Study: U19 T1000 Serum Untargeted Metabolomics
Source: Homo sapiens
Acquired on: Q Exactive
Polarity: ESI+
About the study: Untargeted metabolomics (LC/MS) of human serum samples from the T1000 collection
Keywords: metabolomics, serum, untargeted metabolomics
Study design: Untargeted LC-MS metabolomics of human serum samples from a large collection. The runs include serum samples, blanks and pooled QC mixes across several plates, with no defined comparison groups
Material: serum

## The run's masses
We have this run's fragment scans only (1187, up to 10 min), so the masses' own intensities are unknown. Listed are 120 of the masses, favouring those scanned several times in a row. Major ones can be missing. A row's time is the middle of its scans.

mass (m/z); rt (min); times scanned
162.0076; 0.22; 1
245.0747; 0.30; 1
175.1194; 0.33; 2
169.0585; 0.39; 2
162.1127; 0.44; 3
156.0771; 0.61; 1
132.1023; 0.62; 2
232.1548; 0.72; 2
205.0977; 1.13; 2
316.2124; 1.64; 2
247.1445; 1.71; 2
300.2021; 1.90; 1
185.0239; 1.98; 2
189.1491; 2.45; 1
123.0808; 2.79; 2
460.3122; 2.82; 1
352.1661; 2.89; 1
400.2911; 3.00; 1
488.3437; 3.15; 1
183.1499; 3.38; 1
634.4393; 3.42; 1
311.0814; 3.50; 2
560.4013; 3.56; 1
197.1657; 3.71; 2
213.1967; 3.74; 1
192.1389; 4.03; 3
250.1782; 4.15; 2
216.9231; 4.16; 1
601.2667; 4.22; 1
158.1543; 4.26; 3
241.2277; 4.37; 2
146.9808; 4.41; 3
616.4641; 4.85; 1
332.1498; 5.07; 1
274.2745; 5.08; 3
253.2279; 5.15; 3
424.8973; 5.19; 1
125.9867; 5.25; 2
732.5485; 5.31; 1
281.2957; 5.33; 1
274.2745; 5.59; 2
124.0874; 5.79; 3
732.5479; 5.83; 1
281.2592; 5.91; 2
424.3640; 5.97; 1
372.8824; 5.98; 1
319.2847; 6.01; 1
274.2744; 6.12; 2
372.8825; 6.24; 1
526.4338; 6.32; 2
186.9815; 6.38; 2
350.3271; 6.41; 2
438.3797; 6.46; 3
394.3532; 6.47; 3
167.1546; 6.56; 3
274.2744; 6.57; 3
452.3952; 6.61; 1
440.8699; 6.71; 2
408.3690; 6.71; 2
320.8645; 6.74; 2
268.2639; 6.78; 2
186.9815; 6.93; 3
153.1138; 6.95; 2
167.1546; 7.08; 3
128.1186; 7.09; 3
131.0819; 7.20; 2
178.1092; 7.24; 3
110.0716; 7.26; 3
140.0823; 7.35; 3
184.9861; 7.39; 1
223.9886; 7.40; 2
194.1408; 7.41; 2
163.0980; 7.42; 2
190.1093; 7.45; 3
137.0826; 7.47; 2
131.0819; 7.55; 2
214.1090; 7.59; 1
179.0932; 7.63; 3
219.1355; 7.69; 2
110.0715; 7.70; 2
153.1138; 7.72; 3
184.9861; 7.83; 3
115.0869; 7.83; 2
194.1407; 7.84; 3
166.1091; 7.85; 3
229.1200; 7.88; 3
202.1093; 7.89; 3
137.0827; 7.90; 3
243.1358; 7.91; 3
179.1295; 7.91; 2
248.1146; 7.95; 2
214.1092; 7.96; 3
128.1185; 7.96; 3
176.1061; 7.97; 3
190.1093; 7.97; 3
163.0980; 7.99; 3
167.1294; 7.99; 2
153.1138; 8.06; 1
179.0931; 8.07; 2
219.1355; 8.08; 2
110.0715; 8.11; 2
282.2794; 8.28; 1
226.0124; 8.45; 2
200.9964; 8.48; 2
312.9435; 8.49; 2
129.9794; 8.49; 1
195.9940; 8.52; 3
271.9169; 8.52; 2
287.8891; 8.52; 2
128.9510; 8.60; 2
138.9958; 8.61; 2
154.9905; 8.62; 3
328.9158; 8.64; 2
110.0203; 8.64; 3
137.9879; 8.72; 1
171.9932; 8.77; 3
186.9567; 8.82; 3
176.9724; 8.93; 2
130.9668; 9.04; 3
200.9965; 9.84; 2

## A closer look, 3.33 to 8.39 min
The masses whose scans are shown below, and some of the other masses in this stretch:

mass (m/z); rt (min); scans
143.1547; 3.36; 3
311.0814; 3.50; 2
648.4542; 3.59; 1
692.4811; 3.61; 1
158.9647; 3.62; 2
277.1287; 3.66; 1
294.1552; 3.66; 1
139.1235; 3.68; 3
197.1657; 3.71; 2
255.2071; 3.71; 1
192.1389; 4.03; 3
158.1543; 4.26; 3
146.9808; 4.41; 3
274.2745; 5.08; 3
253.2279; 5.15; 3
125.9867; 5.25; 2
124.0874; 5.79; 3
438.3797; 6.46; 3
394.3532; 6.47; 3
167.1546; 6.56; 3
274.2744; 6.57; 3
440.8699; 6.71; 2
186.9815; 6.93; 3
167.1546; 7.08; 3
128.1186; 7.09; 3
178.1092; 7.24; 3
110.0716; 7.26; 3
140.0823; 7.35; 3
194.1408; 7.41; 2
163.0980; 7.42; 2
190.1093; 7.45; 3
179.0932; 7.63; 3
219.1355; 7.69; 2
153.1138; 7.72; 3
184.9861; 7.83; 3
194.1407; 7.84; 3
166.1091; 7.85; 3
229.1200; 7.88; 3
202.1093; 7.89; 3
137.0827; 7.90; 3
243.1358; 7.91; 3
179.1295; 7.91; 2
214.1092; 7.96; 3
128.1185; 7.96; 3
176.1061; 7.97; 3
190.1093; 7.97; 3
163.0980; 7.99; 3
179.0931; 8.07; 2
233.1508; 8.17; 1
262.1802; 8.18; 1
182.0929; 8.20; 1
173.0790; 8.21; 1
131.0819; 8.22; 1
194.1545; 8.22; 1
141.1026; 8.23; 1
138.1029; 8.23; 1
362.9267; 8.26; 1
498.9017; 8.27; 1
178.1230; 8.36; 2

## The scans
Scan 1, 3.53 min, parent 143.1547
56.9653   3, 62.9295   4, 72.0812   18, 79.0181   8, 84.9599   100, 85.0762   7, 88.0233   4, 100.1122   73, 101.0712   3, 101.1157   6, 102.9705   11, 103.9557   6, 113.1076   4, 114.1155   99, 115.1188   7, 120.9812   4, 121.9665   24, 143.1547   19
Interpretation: Likely formula C8H18N2 ([M+H]+, ion C8H19N2+). Estimated probability 0.75.
Annotated peaks: 72.0812 C4H10N+ loss of C4H9N; 85.0762 C4H9N2+ loss of C4H10; 100.1122 C6H14N+ loss of C2H5N; 143.1547 C8H19N2+ (precursor)

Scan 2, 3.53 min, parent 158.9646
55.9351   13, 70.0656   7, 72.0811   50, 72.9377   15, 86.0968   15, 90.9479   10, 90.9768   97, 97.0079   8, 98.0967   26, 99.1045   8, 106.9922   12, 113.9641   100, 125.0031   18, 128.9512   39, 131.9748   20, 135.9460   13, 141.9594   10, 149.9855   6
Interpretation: Reads as salt cluster ion. Estimated probability 0.80.

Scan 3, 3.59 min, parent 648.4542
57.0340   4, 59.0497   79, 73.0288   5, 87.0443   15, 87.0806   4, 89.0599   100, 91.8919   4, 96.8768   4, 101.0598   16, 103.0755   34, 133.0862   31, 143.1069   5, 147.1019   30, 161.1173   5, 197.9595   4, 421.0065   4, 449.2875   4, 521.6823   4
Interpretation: Likely formula C30H62O13 ([M+NH4]+, ion C30H66NO13+). Estimated probability 0.85. Likely class: Organooxygen compounds.
Annotated peaks: 59.0497 C3H7O+; 73.0288 C3H5O2+; 87.0443 C4H7O2+; 89.0599 C4H9O2+; 101.0598 C5H9O2+; 103.0755 C5H11O2+; 133.0862 C6H13O3+; 143.1069 C8H15O2+; 147.1019 C7H15O3+; 161.1173 C8H17O3+

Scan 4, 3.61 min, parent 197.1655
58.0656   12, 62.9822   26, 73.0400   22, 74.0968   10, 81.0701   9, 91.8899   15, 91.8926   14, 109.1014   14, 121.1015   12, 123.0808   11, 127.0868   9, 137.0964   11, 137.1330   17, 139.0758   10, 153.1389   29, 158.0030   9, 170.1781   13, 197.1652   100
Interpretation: Ion formula probably C11H21N2O+. This scan alone may not settle the call. Estimated probability 0.69.
Annotated peaks: 58.0656 C3H8N+ loss of C8H13NO; 73.0400 C2H5N2O+ loss of C9H16; 74.0968 C4H12N+ loss of C7H9NO; 81.0701 C6H9+ loss of C5H12N2O; 109.1014 C8H13+ loss of C3H8N2O; 121.1015 C9H13+ loss of C2H8N2O; 123.0808 C8H11O+ loss of C3H10N2; 127.0868 C6H11N2O+ loss of C5H10; 137.0964 C9H13O+ loss of C2H8N2; 137.1330 C10H17+ loss of CH4N2O; 153.1389 C9H17N2+ loss of C2H4O; 197.1652 C11H21N2O+ (precursor)

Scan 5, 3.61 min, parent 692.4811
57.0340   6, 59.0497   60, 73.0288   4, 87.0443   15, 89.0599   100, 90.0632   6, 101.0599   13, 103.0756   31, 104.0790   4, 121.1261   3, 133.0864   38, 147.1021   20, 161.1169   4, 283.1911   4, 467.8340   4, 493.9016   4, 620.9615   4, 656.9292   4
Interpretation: Likely formula C32H66O14 ([M+NH4]+, ion C32H70NO14+). Estimated probability 0.72. Likely class: Organooxygen compounds.
Annotated peaks: 57.0340 C3H5O+; 59.0497 C3H7O+; 87.0443 C4H7O2+; 89.0599 C4H9O2+; 101.0599 C5H9O2+; 103.0756 C5H11O2+; 133.0864 C6H13O3+; 147.1021 C7H15O3+

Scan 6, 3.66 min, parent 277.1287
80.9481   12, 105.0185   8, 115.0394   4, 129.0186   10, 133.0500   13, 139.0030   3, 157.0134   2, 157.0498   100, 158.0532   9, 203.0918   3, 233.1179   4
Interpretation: Putatively Triethyl citrate (C12H20O7, [M+H]+): CCOC(=O)CC(O)(CC(=O)OCC)C(=O)OCC. Class: Organic acids and derivatives > Carboxylic acids and derivatives.
Annotated peaks: 105.0185 C3H5O4+ loss of C9H16O3; 115.0394 C5H7O3+ loss of C7H14O4; 129.0186 C5H5O4+ loss of C7H16O3; 133.0500 C5H9O4+ loss of C7H12O3; 157.0498 C7H9O4+ loss of C5H12O3; 203.0918 C9H15O5+ loss of C3H6O2

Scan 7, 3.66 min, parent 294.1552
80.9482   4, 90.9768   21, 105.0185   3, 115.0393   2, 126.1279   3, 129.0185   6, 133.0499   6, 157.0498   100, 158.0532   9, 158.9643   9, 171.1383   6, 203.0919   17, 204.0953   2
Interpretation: Elutes with scan 6, and together they fit one molecule, C12H20O7, as [M+H]+ there and [M+NH4]+ here. Likely Triethyl citrate, CCOC(=O)CC(O)(CC(=O)OCC)C(=O)OCC (C12H20O7, [M+NH4]+). Estimated probability 0.89.
Annotated peaks: 129.0185 C5H5O4+; 133.0499 C5H9O4+ loss of C7H15NO3; 157.0498 C7H9O4+; 171.1383 C10H19O2+ loss of C2H5NO5; 203.0919 C9H15O5+ loss of C3H9NO2
Possible structures for C12H20O7 [M+NH4]+ (probability): Triethyl citrate, CCOC(=O)CC(O)(CC(=O)OCC)C(=O)OCC (89%); not listed (11%)

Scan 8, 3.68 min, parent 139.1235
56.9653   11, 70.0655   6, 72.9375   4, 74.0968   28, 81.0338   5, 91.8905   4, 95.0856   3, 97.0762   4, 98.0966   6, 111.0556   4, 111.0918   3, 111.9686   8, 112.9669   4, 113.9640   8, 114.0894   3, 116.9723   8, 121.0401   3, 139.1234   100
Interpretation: Ion formula probably C8H15N2+. This spectrum alone may not be enough to confirm it.

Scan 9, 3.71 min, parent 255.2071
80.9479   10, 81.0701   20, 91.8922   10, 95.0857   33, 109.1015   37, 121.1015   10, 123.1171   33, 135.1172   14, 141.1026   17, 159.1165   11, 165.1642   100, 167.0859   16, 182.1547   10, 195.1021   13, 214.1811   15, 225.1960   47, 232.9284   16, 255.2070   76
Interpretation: Ion formula probably C14H27N2O2+. Estimated probability 0.85.
Annotated peaks: 81.0701 C6H9+ loss of C8H18N2O2; 95.0857 C7H11+ loss of C7H16N2O2; 109.1015 C8H13+ loss of C6H14N2O2; 121.1015 C9H13+ loss of C5H14N2O2; 123.1171 C9H15+ loss of C5H12N2O2; 135.1172 C10H15+ loss of C4H12N2O2; 141.1026 C7H13N2O+ loss of C7H14O; 159.1165 C12H15+; 165.1642 C12H21+ loss of C2H6N2O2; 182.1547 C11H20NO+ loss of C3H7NO; 214.1811 C12H24NO2+ loss of C2H3N; 225.1960 C13H25N2O+ loss of CH2O; 255.2070 C14H27N2O2+ (precursor)

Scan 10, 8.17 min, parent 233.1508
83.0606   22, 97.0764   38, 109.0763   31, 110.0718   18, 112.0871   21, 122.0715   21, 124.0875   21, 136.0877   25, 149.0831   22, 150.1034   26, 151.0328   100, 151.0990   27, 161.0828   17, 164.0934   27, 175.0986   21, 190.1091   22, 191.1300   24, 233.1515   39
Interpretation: Ion formula probably C11H17N6+. This spectrum alone may not be enough to confirm it. Estimated probability 0.70.
Annotated peaks: 83.0606 C4H7N2+ loss of C7H10N4; 97.0764 C5H9N2+ loss of C6H8N4; 109.0763 C6H9N2+ loss of C5H8N4; 110.0718 C5H8N3+ loss of C6H9N3; 112.0871 C5H10N3+ loss of C6H7N3; 122.0715 C6H8N3+ loss of C5H9N3; 124.0875 C6H10N3+ loss of C5H7N3; 136.0877 C7H10N3+ loss of C4H7N3; 149.0831 C7H9N4+ loss of C4H8N2; 150.1034 C8H12N3+ loss of C3H5N3; 151.0990 C7H11N4+ loss of C4H6N2; 161.0828 C8H9N4+ loss of C3H8N2; 164.0934 C7H10N5+ loss of C4H7N; 175.0986 C9H11N4+ loss of C2H6N2; 190.1091 C9H12N5+ loss of C2H5N; 191.1300 C10H15N4+ loss of CH2N2; 233.1515 C11H17N6+ (precursor)

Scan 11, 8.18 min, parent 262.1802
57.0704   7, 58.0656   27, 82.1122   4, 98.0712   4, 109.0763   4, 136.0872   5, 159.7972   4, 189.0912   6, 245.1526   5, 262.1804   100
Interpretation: Composition C16H24NO2+; not identified further. This scan alone may not settle the call. Estimated probability 0.95.
Annotated peaks: 57.0704 C4H9+; 58.0656 C3H8N+; 189.0912 C12H13O2+ loss of C4H11N; 262.1804 C16H24NO2+ (precursor)

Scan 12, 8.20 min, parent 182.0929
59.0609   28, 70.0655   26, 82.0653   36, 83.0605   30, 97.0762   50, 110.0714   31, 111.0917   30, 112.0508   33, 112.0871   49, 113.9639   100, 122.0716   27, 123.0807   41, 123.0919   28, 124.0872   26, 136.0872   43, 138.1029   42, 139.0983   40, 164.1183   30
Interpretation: Ion formula probably C8H12N3O2+. This spectrum alone may not be enough to confirm it. Estimated probability 0.84.
Annotated peaks: 59.0609 C2H7N2+ loss of C6H5NO2; 70.0655 C4H8N+ loss of C4H4N2O2; 82.0653 C5H8N+ loss of C3H4N2O2; 83.0605 C4H7N2+ loss of C4H5NO2; 97.0762 C5H9N2+ loss of C3H3NO2; 110.0714 C5H8N3+ loss of C3H4O2; 111.0917 C6H11N2+ loss of C2HNO2; 112.0508 C4H6N3O+ loss of C4H6O; 112.0871 C5H10N3+ loss of C3H2O2; 122.0716 C6H8N3+ loss of C2H4O2; 123.0919 C7H11N2+ loss of CHNO2; 124.0872 C6H10N3+ loss of C2H2O2; 136.0872 C7H10N3+ loss of CH2O2; 138.1029 C7H12N3+ loss of CO2
Possible structures for C8H11N3O2 [M+H]+ (probability): CC1NC(C(=O)O)Cc2[nH]cnc21 (24%); CC1(C(=O)O)Cc2nc[nH]c2CN1 (4%); not listed (72%)

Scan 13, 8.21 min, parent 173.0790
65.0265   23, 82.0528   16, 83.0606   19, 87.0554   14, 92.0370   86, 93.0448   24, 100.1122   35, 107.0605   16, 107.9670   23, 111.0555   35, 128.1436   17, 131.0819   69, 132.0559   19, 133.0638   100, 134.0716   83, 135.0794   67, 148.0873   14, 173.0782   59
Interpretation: Ion formula probably C6H14NaO4+. Another ion of the same compound would help confirm this. Some main peaks are unassigned, so the spectrum may be mixed.

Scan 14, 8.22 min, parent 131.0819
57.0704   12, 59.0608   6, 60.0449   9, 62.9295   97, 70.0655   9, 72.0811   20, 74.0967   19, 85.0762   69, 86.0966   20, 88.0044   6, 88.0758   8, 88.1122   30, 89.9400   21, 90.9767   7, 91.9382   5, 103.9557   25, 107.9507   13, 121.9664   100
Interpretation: Likely formula C5H10N2O2 ([M+H]+, ion C5H11N2O2+). Some main peaks are unassigned, so the spectrum may be mixed.

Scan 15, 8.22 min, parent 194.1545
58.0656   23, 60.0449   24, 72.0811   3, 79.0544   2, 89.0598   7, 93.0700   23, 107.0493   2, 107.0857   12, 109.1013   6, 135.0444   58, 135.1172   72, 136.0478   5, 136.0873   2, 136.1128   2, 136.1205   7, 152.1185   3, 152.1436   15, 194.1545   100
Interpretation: Likely formula C12H19NO ([M+H]+, ion C12H20NO+). Estimated probability 0.85.
Annotated peaks: 58.0656 C3H8N+ loss of C9H12O; 60.0449 C2H6NO+ loss of C10H14; 93.0700 C7H9+ loss of C5H11NO; 107.0857 C8H11+ loss of C4H9NO; 109.1013 C8H13+ loss of C4H7NO; 135.1172 C10H15+ loss of C2H5NO; 152.1436 C10H18N+ loss of C2H2O; 194.1545 C12H20NO+ (precursor)
Possible structures for C12H19NO [M+H]+ (probability): N-(1-adamantyl)acetamide, CC(=O)NC12CC3CC(CC(C3)C1)C2 (6%); N-(4,7,7-trimethyl-3-bicyclo[4.1.0]hept-4-enyl)acetamide, CC(=O)NC1CC2C(C=C1C)C2(C)C (4%); not listed (90%)

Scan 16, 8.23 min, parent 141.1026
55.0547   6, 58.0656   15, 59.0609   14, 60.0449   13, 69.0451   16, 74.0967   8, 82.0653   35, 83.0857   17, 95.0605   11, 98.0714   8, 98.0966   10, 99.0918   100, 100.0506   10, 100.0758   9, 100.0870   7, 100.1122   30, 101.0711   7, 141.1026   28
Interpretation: Likely formula C7H12N2O ([M+H]+, ion C7H13N2O+). Estimated probability 0.85.
Annotated peaks: 55.0547 C4H7+ loss of C3H6N2O; 58.0656 C3H8N+ loss of C4H5NO; 59.0609 C2H7N2+ loss of C5H6O; 60.0449 C2H6NO+ loss of C5H7N; 69.0451 C3H5N2+ loss of C4H8O; 74.0967 C4H12N+ loss of C3HNO; 82.0653 C5H8N+ loss of C2H5NO; 83.0857 C6H11+ loss of CH2N2O; 95.0605 C5H7N2+ loss of C2H6O; 98.0966 C6H12N+ loss of HNCO; 99.0918 C5H11N2+ loss of C2H2O; 100.0758 C5H10NO+ loss of C2H3N; 101.0711 C4H9N2O+ loss of C3H4; 141.1026 C7H13N2O+ (precursor)

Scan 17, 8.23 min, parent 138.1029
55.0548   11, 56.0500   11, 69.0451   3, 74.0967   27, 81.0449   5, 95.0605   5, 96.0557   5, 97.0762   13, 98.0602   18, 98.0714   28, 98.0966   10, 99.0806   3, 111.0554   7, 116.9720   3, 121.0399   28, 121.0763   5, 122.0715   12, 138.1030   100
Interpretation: Composition C7H12N3+; not identified further. This scan alone may not settle the call. Estimated probability 0.94.
Annotated peaks: 55.0548 C4H7+ loss of C3H5N3; 56.0500 C3H6N+ loss of C4H6N2; 69.0451 C3H5N2+ loss of C4H7N; 81.0449 C4H5N2+ loss of C3H7N; 95.0605 C5H7N2+ loss of C2H5N; 96.0557 C4H6N3+ loss of C3H6; 97.0762 C5H9N2+ loss of C2H3N; 98.0714 C4H8N3+ loss of C3H4; 98.0966 C6H12N+ loss of CN2; 121.0763 C7H9N2+ loss of NH3; 122.0715 C6H8N3+ loss of CH4; 138.1030 C7H12N3+ (precursor)

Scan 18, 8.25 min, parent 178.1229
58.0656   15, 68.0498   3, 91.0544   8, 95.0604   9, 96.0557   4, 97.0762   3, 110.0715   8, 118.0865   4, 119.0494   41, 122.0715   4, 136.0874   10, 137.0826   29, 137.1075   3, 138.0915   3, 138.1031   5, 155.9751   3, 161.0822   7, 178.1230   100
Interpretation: Composition C11H16NO+; not identified further.

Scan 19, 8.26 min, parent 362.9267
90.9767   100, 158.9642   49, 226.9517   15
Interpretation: Reads as salt cluster ion. Estimated probability 0.94.

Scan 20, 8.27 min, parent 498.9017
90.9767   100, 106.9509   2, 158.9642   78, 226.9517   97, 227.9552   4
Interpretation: Reads as salt cluster ion. Estimated probability 0.96.

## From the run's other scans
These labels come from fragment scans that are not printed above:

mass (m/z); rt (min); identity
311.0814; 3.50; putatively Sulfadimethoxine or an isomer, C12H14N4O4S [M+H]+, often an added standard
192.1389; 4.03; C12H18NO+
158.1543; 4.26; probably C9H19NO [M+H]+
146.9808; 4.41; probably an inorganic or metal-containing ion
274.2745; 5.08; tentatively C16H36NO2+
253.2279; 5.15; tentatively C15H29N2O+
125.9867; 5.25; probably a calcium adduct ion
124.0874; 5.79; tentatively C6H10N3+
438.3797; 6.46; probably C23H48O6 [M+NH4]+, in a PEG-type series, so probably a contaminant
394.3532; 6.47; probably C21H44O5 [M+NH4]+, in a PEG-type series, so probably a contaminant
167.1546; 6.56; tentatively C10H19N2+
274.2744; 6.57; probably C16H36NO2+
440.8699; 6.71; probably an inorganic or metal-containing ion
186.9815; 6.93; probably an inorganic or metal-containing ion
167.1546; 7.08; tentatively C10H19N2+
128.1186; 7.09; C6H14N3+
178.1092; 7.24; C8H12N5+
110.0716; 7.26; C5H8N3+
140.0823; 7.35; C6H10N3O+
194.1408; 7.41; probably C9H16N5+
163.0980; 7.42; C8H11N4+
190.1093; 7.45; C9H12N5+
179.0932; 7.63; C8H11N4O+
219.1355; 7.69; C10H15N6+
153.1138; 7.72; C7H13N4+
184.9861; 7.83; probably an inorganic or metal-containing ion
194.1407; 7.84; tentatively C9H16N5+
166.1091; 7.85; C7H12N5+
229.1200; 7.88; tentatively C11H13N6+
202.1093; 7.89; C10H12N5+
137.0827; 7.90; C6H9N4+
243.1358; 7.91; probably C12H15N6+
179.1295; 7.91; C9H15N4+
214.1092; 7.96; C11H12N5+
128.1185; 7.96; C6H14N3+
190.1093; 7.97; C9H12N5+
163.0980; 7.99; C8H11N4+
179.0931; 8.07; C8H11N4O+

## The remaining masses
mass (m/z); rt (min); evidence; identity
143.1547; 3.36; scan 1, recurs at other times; probably C8H18N2 [M+H]+ (perhaps background, or a peak's tail)
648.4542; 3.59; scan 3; probably C30H62O13 [M+NH4]+, in a PEG-type series, so probably a contaminant
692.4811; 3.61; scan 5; probably C32H66O14 [M+NH4]+, in a PEG-type series, so probably a contaminant
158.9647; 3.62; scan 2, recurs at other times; probably a salt cluster ion (perhaps background, or a peak's tail)
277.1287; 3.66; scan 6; putatively Triethyl citrate, C12H20O7 [M+H]+, usually a lab contaminant
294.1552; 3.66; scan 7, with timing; probably [M+NH4]+ of the molecule that gives 277.1287 (putatively Triethyl citrate), usually a lab contaminant
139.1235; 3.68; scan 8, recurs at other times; tentatively C8H15N2+ (perhaps background, or a peak's tail)
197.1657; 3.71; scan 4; tentatively C11H21N2O+
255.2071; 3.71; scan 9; tentatively C14H27N2O2+
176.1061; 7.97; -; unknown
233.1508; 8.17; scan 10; tentatively C11H17N6+
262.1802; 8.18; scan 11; probably C16H24NO2+
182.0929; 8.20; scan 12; tentatively C8H12N3O2+
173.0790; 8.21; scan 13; tentatively C6H14NaO4+ (the spectrum may be mixed)
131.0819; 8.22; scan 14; probably C5H10N2O2 [M+H]+ (the spectrum may be mixed)
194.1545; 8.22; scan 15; probably C12H19NO [M+H]+
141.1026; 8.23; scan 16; probably C7H12N2O [M+H]+
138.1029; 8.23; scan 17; probably C7H12N3+
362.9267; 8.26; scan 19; probably a salt cluster ion
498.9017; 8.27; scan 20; probably a salt cluster ion
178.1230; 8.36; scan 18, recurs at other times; probably C11H16NO+ (perhaps background, or a peak's tail)

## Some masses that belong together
- At 3.66 min, 2 masses probably come from one molecule, putatively Triethyl citrate (C12H20O7), usually a lab contaminant: 277.1287 [M+H]+ and 294.1552 [M+NH4]+.